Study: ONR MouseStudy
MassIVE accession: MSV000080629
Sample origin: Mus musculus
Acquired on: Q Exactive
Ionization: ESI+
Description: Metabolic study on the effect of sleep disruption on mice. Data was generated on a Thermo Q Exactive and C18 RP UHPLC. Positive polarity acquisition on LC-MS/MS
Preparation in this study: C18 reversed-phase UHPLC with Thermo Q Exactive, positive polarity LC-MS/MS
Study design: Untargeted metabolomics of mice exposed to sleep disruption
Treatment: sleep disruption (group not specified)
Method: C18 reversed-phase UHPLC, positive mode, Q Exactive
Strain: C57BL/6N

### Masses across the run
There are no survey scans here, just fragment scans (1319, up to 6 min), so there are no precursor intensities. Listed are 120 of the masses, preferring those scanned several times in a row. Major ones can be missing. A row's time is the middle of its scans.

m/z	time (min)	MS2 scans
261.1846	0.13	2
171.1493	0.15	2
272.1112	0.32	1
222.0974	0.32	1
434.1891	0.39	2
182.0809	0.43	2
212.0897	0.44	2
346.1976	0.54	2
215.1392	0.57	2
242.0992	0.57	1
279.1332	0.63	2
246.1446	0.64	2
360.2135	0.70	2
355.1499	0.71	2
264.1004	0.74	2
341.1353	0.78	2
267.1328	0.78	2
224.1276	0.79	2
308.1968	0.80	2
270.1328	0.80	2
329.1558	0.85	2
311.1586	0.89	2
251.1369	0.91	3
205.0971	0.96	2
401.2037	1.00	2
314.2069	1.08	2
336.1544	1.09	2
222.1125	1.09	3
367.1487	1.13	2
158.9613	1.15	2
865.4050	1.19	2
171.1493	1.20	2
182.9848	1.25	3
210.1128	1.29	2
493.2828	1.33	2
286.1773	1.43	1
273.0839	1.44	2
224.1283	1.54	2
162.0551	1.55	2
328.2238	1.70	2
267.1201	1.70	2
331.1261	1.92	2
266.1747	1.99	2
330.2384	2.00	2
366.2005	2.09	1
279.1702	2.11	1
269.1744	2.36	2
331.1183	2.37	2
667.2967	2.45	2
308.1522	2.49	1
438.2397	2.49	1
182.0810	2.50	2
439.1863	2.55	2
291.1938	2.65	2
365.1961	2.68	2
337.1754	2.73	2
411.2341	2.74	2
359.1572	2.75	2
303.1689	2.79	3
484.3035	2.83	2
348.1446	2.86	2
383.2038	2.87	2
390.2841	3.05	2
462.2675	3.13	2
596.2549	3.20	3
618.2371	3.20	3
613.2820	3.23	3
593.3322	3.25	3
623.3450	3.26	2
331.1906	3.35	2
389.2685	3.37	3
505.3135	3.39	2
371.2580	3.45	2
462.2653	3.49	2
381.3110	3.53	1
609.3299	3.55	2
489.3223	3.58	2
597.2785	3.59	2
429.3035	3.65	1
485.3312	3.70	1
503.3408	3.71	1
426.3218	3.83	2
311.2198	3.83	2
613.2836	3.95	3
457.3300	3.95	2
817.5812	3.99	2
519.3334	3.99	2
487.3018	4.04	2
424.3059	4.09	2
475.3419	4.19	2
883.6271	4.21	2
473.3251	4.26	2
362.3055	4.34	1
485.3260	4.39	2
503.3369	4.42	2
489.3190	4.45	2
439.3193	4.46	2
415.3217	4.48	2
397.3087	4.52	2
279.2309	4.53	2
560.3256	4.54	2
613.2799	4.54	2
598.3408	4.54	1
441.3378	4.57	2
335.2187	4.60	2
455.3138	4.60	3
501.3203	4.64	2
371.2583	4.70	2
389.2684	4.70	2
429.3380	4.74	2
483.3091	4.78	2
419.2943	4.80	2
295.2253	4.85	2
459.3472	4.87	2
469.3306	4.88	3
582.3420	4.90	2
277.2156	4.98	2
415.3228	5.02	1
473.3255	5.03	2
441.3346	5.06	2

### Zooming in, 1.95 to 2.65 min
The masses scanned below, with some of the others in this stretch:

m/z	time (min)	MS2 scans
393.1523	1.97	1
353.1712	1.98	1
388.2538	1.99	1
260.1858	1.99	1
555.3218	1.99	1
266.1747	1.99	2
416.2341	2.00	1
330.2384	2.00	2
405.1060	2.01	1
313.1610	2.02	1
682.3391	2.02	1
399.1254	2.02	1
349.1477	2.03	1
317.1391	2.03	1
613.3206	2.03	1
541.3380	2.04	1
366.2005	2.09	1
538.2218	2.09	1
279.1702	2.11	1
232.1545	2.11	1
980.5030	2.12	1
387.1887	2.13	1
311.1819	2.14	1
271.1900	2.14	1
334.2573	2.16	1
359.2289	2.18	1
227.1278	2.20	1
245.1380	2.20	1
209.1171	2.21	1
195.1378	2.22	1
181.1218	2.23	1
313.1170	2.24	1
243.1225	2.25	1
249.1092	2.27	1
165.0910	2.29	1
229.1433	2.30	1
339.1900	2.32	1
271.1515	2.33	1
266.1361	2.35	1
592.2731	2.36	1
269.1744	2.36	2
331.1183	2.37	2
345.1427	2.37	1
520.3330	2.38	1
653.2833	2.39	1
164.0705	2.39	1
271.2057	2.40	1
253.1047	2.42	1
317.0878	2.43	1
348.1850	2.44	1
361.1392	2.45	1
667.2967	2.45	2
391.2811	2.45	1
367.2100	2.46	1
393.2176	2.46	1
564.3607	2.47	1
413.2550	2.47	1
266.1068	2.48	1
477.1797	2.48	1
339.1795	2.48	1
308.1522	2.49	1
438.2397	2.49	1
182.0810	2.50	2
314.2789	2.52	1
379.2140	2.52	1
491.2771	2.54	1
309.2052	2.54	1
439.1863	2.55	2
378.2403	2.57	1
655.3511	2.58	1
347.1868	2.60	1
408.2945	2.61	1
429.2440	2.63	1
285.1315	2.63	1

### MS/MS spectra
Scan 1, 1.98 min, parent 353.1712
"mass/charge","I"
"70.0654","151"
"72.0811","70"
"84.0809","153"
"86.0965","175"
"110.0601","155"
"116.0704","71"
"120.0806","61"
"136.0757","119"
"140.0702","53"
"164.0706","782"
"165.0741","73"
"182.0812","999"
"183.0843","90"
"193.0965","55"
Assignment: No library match. Tentative formulas, best first: C17H25N2O6+, score 0.17. Fragments with one fitting formula: 120.0806 C8H10N+, 116.0704 C5H10NO2+, 86.0965 C5H12N+, 84.0809 C5H10N+, 72.0811 C4H10N+, 70.0654 C4H8N+. Possible markers: 86.0965 (leucine or isoleucine immonium), 84.0809 (lysine or pipecolate immonium), 70.0654 (proline immonium).

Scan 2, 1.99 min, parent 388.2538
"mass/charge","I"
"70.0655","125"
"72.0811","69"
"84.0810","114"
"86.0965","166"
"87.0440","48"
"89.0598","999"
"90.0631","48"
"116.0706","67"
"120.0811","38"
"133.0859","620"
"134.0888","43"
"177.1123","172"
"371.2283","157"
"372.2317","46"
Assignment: Likely Octaethylene glycol, OCCOCCOCCOCCOCCOCCOCCOCCO (C16H34O9, [M+NH4]+). Estimated probability 0.88.
Peak assignments:
- 87.0440 C4H7O2+
- 89.0598 C4H9O2+ (piece *CCOCCO)
- 177.1123 C8H17O4+ (piece *CCOCCOCCOCCO)
- 371.2283 C16H35O9+ (loss of NH3)
Possible structures for C16H34O9 [M+NH4]+ (probability):
- Octaethylene glycol, OCCOCCOCCOCCOCCOCCOCCOCCO, p=88%
- other, p=12%

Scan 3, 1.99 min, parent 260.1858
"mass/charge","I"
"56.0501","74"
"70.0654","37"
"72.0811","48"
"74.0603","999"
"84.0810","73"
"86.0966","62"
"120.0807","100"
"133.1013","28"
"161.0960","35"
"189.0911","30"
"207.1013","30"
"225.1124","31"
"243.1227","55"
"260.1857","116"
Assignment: Tentative composition C13H26NO4+. Estimated probability 0.74.
Peak assignments:
- 56.0501 C3H6N+
- 72.0811 C4H10N+
- 74.0603 C3H8NO+
- 84.0810 C5H10N+
- 86.0966 C5H12N+
- 120.0807 C8H10N+
- 260.1857 precursor

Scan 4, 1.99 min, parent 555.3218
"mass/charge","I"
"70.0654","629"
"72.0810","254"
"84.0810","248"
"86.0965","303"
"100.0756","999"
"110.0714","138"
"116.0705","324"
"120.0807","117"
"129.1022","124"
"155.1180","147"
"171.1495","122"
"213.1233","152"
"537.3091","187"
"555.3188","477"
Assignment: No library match. Formula: undetermined. Fragments with one fitting formula: 171.1495 C9H19N2O+, 120.0807 C8H10N+, 116.0705 C5H10NO2+, 86.0965 C5H12N+, 84.0810 C5H10N+, 72.0810 C4H10N+, 70.0654 C4H8N+. Possible markers: 86.0965 (leucine or isoleucine immonium), 84.0810 (lysine or pipecolate immonium), 70.0654 (proline immonium).

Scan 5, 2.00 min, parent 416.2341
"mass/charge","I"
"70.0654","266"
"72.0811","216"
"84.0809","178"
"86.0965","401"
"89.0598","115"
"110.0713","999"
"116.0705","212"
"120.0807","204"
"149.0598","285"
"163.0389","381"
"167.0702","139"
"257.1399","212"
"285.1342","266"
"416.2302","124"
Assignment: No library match. Formula: undetermined. Fragments with one fitting formula: 120.0807 C8H10N+, 116.0705 C5H10NO2+, 89.0598 C4H9O2+, 86.0965 C5H12N+, 84.0809 C5H10N+, 72.0811 C4H10N+, 70.0654 C4H8N+. Possible markers: 120.0807 (phenylalanine immonium), 86.0965 (leucine or isoleucine immonium), 84.0809 (lysine or pipecolate immonium).

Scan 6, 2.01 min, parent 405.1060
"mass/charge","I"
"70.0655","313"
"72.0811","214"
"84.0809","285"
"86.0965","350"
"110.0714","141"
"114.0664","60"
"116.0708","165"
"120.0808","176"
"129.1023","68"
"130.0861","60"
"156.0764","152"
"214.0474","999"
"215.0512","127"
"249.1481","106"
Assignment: Tentative composition C20H18N2NaO6+. Estimated probability 0.54.
Peak assignments:
- 70.0655 C4H8N+
- 72.0811 C4H10N+
- 84.0809 C5H10N+
- 116.0708 C5H10NO2+
- 120.0808 C8H10N+
- 130.0861 C6H12NO2+
- 214.0474 C10H9NNaO3+

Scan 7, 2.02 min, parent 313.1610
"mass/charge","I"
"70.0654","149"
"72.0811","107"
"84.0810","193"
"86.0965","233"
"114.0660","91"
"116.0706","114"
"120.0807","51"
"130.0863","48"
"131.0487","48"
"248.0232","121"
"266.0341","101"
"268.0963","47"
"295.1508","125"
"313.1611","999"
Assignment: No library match. Tentative formulas, best first: C12H21N6O4+, score 0.64; C11H25N2O8+, score 0.09. Top candidate: [M+H]+ of C12H20N6O4. If C12H21N6O4+: fragment formulas: 295.1508 C12H19N6O3+, 130.0863 C6H12NO2+, 120.0807 C8H10N+, 116.0706 C5H10NO2+, 114.0660 C4H8N3O+, 86.0965 C5H12N+, 84.0810 C5H10N+, 72.0811 C4H10N+, 70.0654 C4H8N+. Precursor loses H2O to 295.1508.

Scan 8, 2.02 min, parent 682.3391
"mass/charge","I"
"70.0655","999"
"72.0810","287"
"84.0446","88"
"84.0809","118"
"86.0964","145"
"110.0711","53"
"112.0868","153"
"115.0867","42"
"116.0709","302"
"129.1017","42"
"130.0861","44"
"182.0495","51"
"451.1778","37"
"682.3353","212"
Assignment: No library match. Formula: undetermined. Fragments with one fitting formula: 116.0709 C5H10NO2+, 110.0711 C5H8N3+, 86.0964 C5H12N+, 84.0809 C5H10N+, 84.0446 C4H6NO+, 72.0810 C4H10N+, 70.0655 C4H8N+. Possible markers: 70.0655 (proline immonium).

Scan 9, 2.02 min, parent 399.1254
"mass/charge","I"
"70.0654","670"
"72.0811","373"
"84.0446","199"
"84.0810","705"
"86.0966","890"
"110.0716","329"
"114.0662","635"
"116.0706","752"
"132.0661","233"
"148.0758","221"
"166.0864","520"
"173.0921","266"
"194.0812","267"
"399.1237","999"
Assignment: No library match. Formula: undetermined. Fragments with one fitting formula: 132.0661 C5H10NO3+, 116.0706 C5H10NO2+, 86.0966 C5H12N+, 84.0810 C5H10N+, 84.0446 C4H6NO+, 72.0811 C4H10N+, 70.0654 C4H8N+. Possible markers: 86.0966 (leucine or isoleucine immonium), 84.0810 (lysine or pipecolate immonium), 84.0446 (glutamate or glutamine fragment).

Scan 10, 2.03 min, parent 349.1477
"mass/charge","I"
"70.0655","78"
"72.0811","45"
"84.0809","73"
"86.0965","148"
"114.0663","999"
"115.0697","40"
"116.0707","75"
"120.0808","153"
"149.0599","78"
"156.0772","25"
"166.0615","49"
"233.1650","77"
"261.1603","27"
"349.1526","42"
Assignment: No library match. Formula: undetermined. Fragments with one fitting formula: 120.0808 C8H10N+, 116.0707 C5H10NO2+, 86.0965 C5H12N+, 84.0809 C5H10N+, 70.0655 C4H8N+. Possible markers: 120.0808 (phenylalanine immonium).

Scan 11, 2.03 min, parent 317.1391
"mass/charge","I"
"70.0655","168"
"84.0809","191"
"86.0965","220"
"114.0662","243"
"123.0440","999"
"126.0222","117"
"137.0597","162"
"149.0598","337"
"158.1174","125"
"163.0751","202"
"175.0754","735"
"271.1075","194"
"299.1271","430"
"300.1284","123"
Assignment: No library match. Formula: undetermined. Fragments with one fitting formula: 86.0965 C5H12N+, 84.0809 C5H10N+, 70.0655 C4H8N+. Possible markers: 86.0965 (leucine or isoleucine immonium), 84.0809 (lysine or pipecolate immonium), 70.0655 (proline immonium).

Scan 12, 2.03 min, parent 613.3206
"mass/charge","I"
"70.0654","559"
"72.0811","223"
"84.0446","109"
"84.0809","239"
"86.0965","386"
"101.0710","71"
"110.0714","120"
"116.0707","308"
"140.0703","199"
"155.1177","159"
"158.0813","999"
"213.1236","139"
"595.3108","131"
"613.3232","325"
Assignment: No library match. Formula: undetermined. Precursor loses H2O to 595.3108. Fragments with one fitting formula: 158.0813 C7H12NO3+, 116.0707 C5H10NO2+, 101.0710 C4H9N2O+, 86.0965 C5H12N+, 84.0809 C5H10N+, 84.0446 C4H6NO+, 72.0811 C4H10N+, 70.0654 C4H8N+. Possible markers: 86.0965 (leucine or isoleucine immonium), 84.0809 (lysine or pipecolate immonium), 70.0654 (proline immonium).

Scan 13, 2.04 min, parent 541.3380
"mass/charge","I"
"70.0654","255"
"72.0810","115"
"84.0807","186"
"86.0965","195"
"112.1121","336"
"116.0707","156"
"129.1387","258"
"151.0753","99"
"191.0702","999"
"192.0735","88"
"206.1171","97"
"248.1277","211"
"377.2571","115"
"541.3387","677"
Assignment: Likely formula C30H44N4O5 ([M+H]+, ion C30H45N4O5+). Estimated probability 0.88.
Peak assignments:
- 70.0654 C4H8N+
- 72.0810 C4H10N+
- 84.0807 C5H10N+
- 86.0965 C5H12N+
- 112.1121 C7H14N+
- 116.0707 C5H10NO2+
- 129.1387 C7H17N2+
- 151.0753 C9H11O2+
- 191.0702 C11H11O3+
- 206.1171 C12H16NO2+
- 248.1277 C14H18NO3+
- 377.2571 C25H33N2O+
- 541.3387 precursor

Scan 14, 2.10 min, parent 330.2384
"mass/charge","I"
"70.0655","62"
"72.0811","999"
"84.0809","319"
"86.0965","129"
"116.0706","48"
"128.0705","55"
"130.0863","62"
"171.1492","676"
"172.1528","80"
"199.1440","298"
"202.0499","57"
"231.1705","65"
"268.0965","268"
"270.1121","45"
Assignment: Likely formula C16H31N3O4 ([M+H]+, ion C16H32N3O4+). Estimated probability 0.94.
Peak assignments:
- 70.0655 C4H8N+
- 72.0811 C4H10N+
- 84.0809 C5H10N+
- 86.0965 C5H12N+
- 116.0706 C5H10NO2+
- 128.0705 C6H10NO2+
- 130.0863 C6H12NO2+
- 171.1492 C9H19N2O+
- 199.1440 C10H19N2O2+
- 231.1705 C11H23N2O3+ (loss of C5H9NO)
Possible structures for C16H31N3O4 [M+H]+ (probability):
- Val-Val-Leu, CC(C)CC(NC(=O)C(NC(=O)C(N)C(C)C)C(C)C)C(=O)O, p=29%
- Val-Val-Ile, CCC(C)C(NC(=O)C(NC(=O)C(N)C(C)C)C(C)C)C(=O)O, p=18%
- other, p=53%

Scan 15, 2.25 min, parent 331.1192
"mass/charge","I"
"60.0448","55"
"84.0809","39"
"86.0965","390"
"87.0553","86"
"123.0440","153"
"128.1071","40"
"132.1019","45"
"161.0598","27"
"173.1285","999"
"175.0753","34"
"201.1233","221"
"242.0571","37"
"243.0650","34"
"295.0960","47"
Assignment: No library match. Formula: undetermined. Fragments with one fitting formula: 87.0553 C3H7N2O+, 86.0965 C5H12N+, 60.0448 C2H6NO+. Possible markers: 86.0965 (leucine or isoleucine immonium).

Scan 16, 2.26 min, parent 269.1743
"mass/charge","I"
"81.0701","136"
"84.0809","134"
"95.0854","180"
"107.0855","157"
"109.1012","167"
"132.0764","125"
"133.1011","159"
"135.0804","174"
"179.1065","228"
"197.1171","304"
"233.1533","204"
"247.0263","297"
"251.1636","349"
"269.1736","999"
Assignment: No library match. Formula: undetermined. Precursor loses H2O to 251.1636, 2 H2O to 233.1533. Fragments with one fitting formula: 109.1012 C8H13+, 107.0855 C8H11+, 95.0854 C7H11+, 84.0809 C5H10N+, 81.0701 C6H9+. Possible markers: 84.0809 (lysine or pipecolate immonium).

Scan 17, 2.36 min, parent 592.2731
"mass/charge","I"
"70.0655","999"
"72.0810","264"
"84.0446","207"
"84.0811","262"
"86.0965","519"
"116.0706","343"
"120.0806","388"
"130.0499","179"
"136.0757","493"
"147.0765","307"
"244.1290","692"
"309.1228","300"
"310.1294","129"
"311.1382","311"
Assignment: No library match. Formula: undetermined. Fragments with one fitting formula: 147.0765 C5H11N2O3+, 130.0499 C5H8NO3+, 120.0806 C8H10N+, 116.0706 C5H10NO2+, 86.0965 C5H12N+, 84.0811 C5H10N+, 84.0446 C4H6NO+, 72.0810 C4H10N+, 70.0655 C4H8N+. Possible markers: 120.0806 (phenylalanine immonium), 86.0965 (leucine or isoleucine immonium), 84.0811 (lysine or pipecolate immonium).

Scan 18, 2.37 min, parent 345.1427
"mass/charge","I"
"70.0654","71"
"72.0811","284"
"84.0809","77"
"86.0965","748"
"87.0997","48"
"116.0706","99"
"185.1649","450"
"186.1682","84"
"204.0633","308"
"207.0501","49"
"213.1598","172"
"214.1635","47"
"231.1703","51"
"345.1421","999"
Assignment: Tentative composition C18H21N2O5+. Another ion of the same compound would help confirm this. Estimated probability 0.74.
Peak assignments:
- 70.0654 C4H8N+
- 72.0811 C4H10N+
- 84.0809 C5H10N+
- 86.0965 C5H12N+
- 116.0706 C5H10NO2+
- 345.1421 precursor

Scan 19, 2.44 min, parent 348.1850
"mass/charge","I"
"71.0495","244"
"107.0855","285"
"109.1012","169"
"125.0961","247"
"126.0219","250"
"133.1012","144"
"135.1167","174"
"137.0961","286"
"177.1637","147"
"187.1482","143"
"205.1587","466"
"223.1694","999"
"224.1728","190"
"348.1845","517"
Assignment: Likely formula C16H29NO5S ([M+H]+, ion C16H30NO5S+). Estimated probability 0.76.
Peak assignments:
- 71.0495 C4H7O+
- 107.0855 C8H11+
- 109.1012 C8H13+
- 125.0961 C8H13O+
- 126.0219 C2H8NO3S+
- 135.1167 C10H15+
- 137.0961 C9H13O+
- 177.1637 C13H21+
- 187.1482 C14H19+
- 205.1587 C14H21O+
- 223.1694 C14H23O2+
- 348.1845 precursor

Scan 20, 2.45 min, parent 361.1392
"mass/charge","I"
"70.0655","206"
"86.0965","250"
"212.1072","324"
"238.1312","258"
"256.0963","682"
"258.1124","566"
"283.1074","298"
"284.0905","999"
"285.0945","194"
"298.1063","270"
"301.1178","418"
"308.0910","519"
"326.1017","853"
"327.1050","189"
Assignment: Tentative composition C18H21N2O6+. The call may need more than this one scan. Estimated probability 0.57.
Peak assignments:
- 70.0655 C4H8N+
- 86.0965 C5H12N+
- 212.1072 C14H14NO+
- 238.1312 C12H18N2O3+•
- 256.0963 C15H14NO3+
- 258.1124 C15H16NO3+
- 283.1074 C16H15N2O3+ (loss of C2H6O3)
- 284.0905 C16H14NO4+ (loss of C2H7NO2)
- 298.1063 C17H16NO4+ (loss of CH5NO2)
- 301.1178 C16H17N2O4+ (loss of C2H4O2)
- 308.0910 C18H14NO4+ (loss of 2 H2O + NH3)
- 326.1017 C18H16NO5+ (loss of H2O + NH3)

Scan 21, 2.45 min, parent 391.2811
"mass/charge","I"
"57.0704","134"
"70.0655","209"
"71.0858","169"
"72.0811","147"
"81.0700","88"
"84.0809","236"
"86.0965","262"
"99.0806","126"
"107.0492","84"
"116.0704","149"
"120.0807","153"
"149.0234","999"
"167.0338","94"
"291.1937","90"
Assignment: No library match. Formula: undetermined. Fragments with one fitting formula: 120.0807 C8H10N+, 116.0704 C5H10NO2+, 107.0492 C7H7O+, 99.0806 C6H11O+, 86.0965 C5H12N+, 84.0809 C5H10N+, 81.0700 C6H9+, 72.0811 C4H10N+, 71.0858 C5H11+, 70.0655 C4H8N+, 57.0704 C4H9+. Possible markers: 120.0807 (phenylalanine immonium), 86.0965 (leucine or isoleucine immonium), 84.0809 (lysine or pipecolate immonium).

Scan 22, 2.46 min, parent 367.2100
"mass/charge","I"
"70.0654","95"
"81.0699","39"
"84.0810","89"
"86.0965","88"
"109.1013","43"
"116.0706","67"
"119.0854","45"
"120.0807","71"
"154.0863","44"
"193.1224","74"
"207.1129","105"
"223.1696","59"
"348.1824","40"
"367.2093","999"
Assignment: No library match. Formula: undetermined. Fragments with one fitting formula: 120.0807 C8H10N+, 119.0854 C9H11+, 116.0706 C5H10NO2+, 109.1013 C8H13+, 86.0965 C5H12N+, 84.0810 C5H10N+, 81.0699 C6H9+, 70.0654 C4H8N+. Possible markers: 120.0807 (phenylalanine immonium), 86.0965 (leucine or isoleucine immonium), 84.0810 (lysine or pipecolate immonium).

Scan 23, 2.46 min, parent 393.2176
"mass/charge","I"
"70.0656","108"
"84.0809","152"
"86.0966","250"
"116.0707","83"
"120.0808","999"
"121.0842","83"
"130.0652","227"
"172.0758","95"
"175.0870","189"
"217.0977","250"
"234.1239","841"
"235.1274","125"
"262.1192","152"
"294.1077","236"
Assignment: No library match. Tentative formulas, best first: C24H29N2O3+, score 0.30. Fragments with one fitting formula: 130.0652 C9H8N+, 120.0808 C8H10N+, 116.0707 C5H10NO2+, 86.0966 C5H12N+, 84.0809 C5H10N+, 70.0656 C4H8N+. Possible markers: 130.0652 (indole methylene), 120.0808 (phenylalanine immonium), 86.0966 (leucine or isoleucine immonium).

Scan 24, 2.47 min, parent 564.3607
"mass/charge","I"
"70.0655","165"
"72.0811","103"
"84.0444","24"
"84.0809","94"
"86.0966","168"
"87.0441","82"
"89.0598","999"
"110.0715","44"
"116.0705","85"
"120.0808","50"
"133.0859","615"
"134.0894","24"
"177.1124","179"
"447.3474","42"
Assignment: Likely dodecaethylene glycol, OCCOCCOCCOCCOCCOCCOCCOCCOCCOCCOCCOCCO (C24H50O13, [M+NH4]+). Estimated probability 0.75.
Peak assignments:
- 87.0441 C4H7O2+
- 89.0598 C4H9O2+ (piece *CCOCCO)
- 177.1124 C8H17O4+ (piece *CCOCCOCCOCCO)
Possible structures for C24H50O13 [M+NH4]+ (probability):
- dodecaethylene glycol, OCCOCCOCCOCCOCCOCCOCCOCCOCCOCCOCCOCCO, p=75%
- other, p=25%

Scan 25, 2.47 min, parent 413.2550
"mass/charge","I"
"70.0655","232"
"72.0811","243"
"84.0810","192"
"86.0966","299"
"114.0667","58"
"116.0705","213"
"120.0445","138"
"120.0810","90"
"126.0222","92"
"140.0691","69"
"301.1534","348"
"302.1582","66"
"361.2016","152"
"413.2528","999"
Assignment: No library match. Tentative formulas, best first: C23H33N4O3+, score 0.19. Fragments with one fitting formula: 120.0810 C8H10N+, 116.0705 C5H10NO2+, 86.0966 C5H12N+, 84.0810 C5H10N+, 72.0811 C4H10N+, 70.0655 C4H8N+. Possible markers: 120.0810 (phenylalanine immonium), 86.0966 (leucine or isoleucine immonium), 84.0810 (lysine or pipecolate immonium).

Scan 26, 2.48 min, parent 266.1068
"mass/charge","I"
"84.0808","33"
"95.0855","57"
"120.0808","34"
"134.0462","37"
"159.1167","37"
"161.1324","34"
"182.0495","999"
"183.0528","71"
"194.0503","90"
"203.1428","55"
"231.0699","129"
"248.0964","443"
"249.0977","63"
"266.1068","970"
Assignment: Likely CSc1nc(NCC=C(C)CO)c2[nH]cnc2n1 (C11H15N5OS, [M+H]+). Estimated probability 0.71. Likely class: Imidazopyrimidines.
Peak assignments:
- 95.0855 C7H11+
- 182.0495 C6H8N5S+ (piece *Nc1nc(SC)nc2nc[nH]c12)
- 194.0503 C7H8N5S+ (piece *CNc1nc(SC)nc2nc[nH]c12)
- 231.0699 C11H11N4S+ (loss of H2O + NH3)
- 248.0964 C11H14N5S+ (loss of H2O)
- 266.1068 precursor
Possible structures for C11H15N5OS [M+H]+ (probability):
- CSc1nc(NCC=C(C)CO)c2[nH]cnc2n1, p=71%
- other, p=29%

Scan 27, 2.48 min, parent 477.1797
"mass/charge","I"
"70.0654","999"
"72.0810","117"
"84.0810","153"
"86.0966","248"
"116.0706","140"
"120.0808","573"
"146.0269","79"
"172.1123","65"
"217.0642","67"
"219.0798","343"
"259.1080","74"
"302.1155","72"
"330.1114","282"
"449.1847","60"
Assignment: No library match. Formula: undetermined. Fragments with one fitting formula: 172.1123 C12H14N+, 120.0808 C8H10N+, 116.0706 C5H10NO2+, 86.0966 C5H12N+, 84.0810 C5H10N+, 72.0810 C4H10N+, 70.0654 C4H8N+. Possible markers: 120.0808 (phenylalanine immonium), 86.0966 (leucine or isoleucine immonium), 84.0810 (lysine or pipecolate immonium).

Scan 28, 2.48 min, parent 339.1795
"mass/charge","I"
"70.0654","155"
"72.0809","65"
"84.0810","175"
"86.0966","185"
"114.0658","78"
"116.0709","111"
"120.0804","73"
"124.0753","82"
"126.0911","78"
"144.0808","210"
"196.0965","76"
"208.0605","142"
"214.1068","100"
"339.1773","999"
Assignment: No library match. Tentative formulas, best first: C12H28N4O5P+, score 0.44. Fragments with one fitting formula: 144.0808 C10H10N+, 120.0804 C8H10N+, 116.0709 C5H10NO2+, 114.0658 C4H8N3O+, 86.0966 C5H12N+, 84.0810 C5H10N+, 72.0809 C4H10N+, 70.0654 C4H8N+. Possible markers: 120.0804 (phenylalanine immonium), 86.0966 (leucine or isoleucine immonium), 84.0810 (lysine or pipecolate immonium).

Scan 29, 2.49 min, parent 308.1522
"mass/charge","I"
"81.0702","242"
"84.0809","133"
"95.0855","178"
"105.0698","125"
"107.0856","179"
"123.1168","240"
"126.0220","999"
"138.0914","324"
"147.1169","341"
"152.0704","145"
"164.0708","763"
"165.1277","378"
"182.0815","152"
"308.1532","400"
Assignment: Likely formula C13H25NO5S ([M+H]+, ion C13H26NO5S+). Estimated probability 0.83.
Peak assignments:
- 81.0702 C6H9+
- 84.0809 C5H10N+
- 95.0855 C7H11+
- 105.0698 C8H9+
- 107.0856 C8H11+
- 123.1168 C9H15+
- 126.0220 C2H8NO3S+
- 138.0914 C8H12NO+
- 147.1169 C11H15+
- 152.0704 C8H10NO2+
- 164.0708 C9H10NO2+
- 165.1277 C11H17O+
- 308.1532 precursor

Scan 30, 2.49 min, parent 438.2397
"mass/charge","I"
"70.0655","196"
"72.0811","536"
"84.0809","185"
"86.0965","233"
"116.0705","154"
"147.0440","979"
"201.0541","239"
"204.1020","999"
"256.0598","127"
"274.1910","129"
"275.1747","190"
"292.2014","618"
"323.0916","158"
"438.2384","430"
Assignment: Likely Dicoumaroyl Spermidine, O=C(C=Cc1ccc(O)cc1)NCCCCNCCCNC(=O)C=Cc1ccc(O)cc1 or a close isomer (C25H31N3O4, [M+H]+). Estimated probability 0.80.
Peak assignments:
- 70.0655 C4H8N+
- 72.0811 C4H10N+
- 84.0809 C5H10N+
- 86.0965 C5H12N+
- 116.0705 C5H10NO2+
- 147.0440 C9H7O2+
- 201.0541 C12H9O3+
- 204.1020 C12H14NO2+
- 256.0598 C14H10NO4+
- 274.1910 C16H24N3O+
- 275.1747 C16H23N2O2+
- 292.2014 C16H26N3O2+
- 438.2384 precursor
Possible structures for C25H31N3O4 [M+H]+ (probability):
- Dicoumaroyl Spermidine, O=C(C=Cc1ccc(O)cc1)NCCCCNCCCNC(=O)C=Cc1ccc(O)cc1, p=41%
- O=C1CC(c2ccc(O)cc2)NCCCN(C(=O)C=Cc2ccc(O)cc2)CCCCN1, p=10%
- other, p=49%

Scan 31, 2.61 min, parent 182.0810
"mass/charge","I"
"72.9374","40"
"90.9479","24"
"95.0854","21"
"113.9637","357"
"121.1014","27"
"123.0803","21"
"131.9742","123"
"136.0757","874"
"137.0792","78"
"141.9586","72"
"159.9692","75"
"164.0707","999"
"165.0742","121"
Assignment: Likely formula C9H11NO3 ([M+H]+, ion C9H12NO3+). Estimated probability 0.90.
Peak assignments:
- 136.0757 C8H10NO+ (loss of CH2O2)
- 164.0707 C9H10NO2+ (loss of H2O)

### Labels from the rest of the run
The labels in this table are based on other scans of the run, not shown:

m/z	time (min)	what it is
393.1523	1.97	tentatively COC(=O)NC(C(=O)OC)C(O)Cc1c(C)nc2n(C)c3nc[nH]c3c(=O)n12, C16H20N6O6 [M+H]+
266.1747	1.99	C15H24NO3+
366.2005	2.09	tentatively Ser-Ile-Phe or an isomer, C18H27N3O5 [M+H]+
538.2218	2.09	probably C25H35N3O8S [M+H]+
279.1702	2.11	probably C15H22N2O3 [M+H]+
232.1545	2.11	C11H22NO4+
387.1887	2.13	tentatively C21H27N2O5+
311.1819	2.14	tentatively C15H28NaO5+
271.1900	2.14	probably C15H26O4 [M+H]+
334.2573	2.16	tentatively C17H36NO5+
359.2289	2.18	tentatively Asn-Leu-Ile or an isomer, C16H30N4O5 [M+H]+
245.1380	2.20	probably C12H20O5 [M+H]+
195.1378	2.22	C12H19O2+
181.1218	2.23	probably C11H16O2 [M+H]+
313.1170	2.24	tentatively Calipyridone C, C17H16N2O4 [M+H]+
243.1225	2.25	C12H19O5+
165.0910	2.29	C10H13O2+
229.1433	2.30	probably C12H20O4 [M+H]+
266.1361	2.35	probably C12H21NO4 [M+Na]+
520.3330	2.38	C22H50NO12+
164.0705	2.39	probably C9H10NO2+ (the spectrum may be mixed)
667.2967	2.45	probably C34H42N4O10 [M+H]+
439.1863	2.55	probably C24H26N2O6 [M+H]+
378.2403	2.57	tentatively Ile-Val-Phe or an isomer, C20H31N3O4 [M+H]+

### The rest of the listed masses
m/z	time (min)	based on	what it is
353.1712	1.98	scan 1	no label
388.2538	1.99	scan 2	likely Octaethylene glycol, C16H34O9 [M+NH4]+, usually a lab contaminant
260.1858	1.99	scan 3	tentatively C13H26NO4+
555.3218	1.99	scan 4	no label
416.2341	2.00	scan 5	no label
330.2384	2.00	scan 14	probably C16H31N3O4 [M+H]+
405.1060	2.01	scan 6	tentatively C20H18N2NaO6+
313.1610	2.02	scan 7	no label
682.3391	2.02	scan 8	no label
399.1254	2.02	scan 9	no label
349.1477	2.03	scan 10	no label
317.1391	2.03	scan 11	no label
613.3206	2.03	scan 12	no label
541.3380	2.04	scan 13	probably C30H44N4O5 [M+H]+
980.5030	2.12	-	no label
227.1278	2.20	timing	probably [M+H-H2O]+ of the molecule that gives 245.1380 (C12H20O5)
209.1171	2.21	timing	probably [M+H-2H2O]+ of the molecule that gives 245.1380 (C12H20O5)
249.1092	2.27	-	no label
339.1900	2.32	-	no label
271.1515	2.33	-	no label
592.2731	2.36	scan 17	no label
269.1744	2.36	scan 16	no label
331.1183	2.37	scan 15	no label
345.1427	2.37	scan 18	tentatively C18H21N2O5+
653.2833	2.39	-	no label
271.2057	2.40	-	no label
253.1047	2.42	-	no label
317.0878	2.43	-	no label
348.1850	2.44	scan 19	probably C16H29NO5S [M+H]+
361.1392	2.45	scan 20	tentatively C18H21N2O6+
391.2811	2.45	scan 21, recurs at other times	no label (perhaps background, or a peak's tail)
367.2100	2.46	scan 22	no label
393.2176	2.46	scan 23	no label
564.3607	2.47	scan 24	likely dodecaethylene glycol, C24H50O13 [M+NH4]+, usually a lab contaminant
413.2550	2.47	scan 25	no label
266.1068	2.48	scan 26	likely CSc1nc(NCC=C(C)CO)c2[nH]cnc2n1, C11H15N5OS [M+H]+
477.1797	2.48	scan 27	no label
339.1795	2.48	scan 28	no label
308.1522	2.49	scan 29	probably C13H25NO5S [M+H]+
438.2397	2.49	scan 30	likely Dicoumaroyl Spermidine or an isomer, C25H31N3O4 [M+H]+
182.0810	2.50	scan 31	probably C9H11NO3 [M+H]+
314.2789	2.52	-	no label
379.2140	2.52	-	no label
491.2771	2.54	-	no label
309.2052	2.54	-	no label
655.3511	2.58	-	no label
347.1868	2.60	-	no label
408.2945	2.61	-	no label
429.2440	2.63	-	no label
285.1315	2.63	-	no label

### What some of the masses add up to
- At 2.20 min, 3 masses probably come from one molecule, C12H20O5: 245.1380 [M+H]+, 227.1278 [M+H-H2O]+ and 209.1171 [M+H-2H2O]+.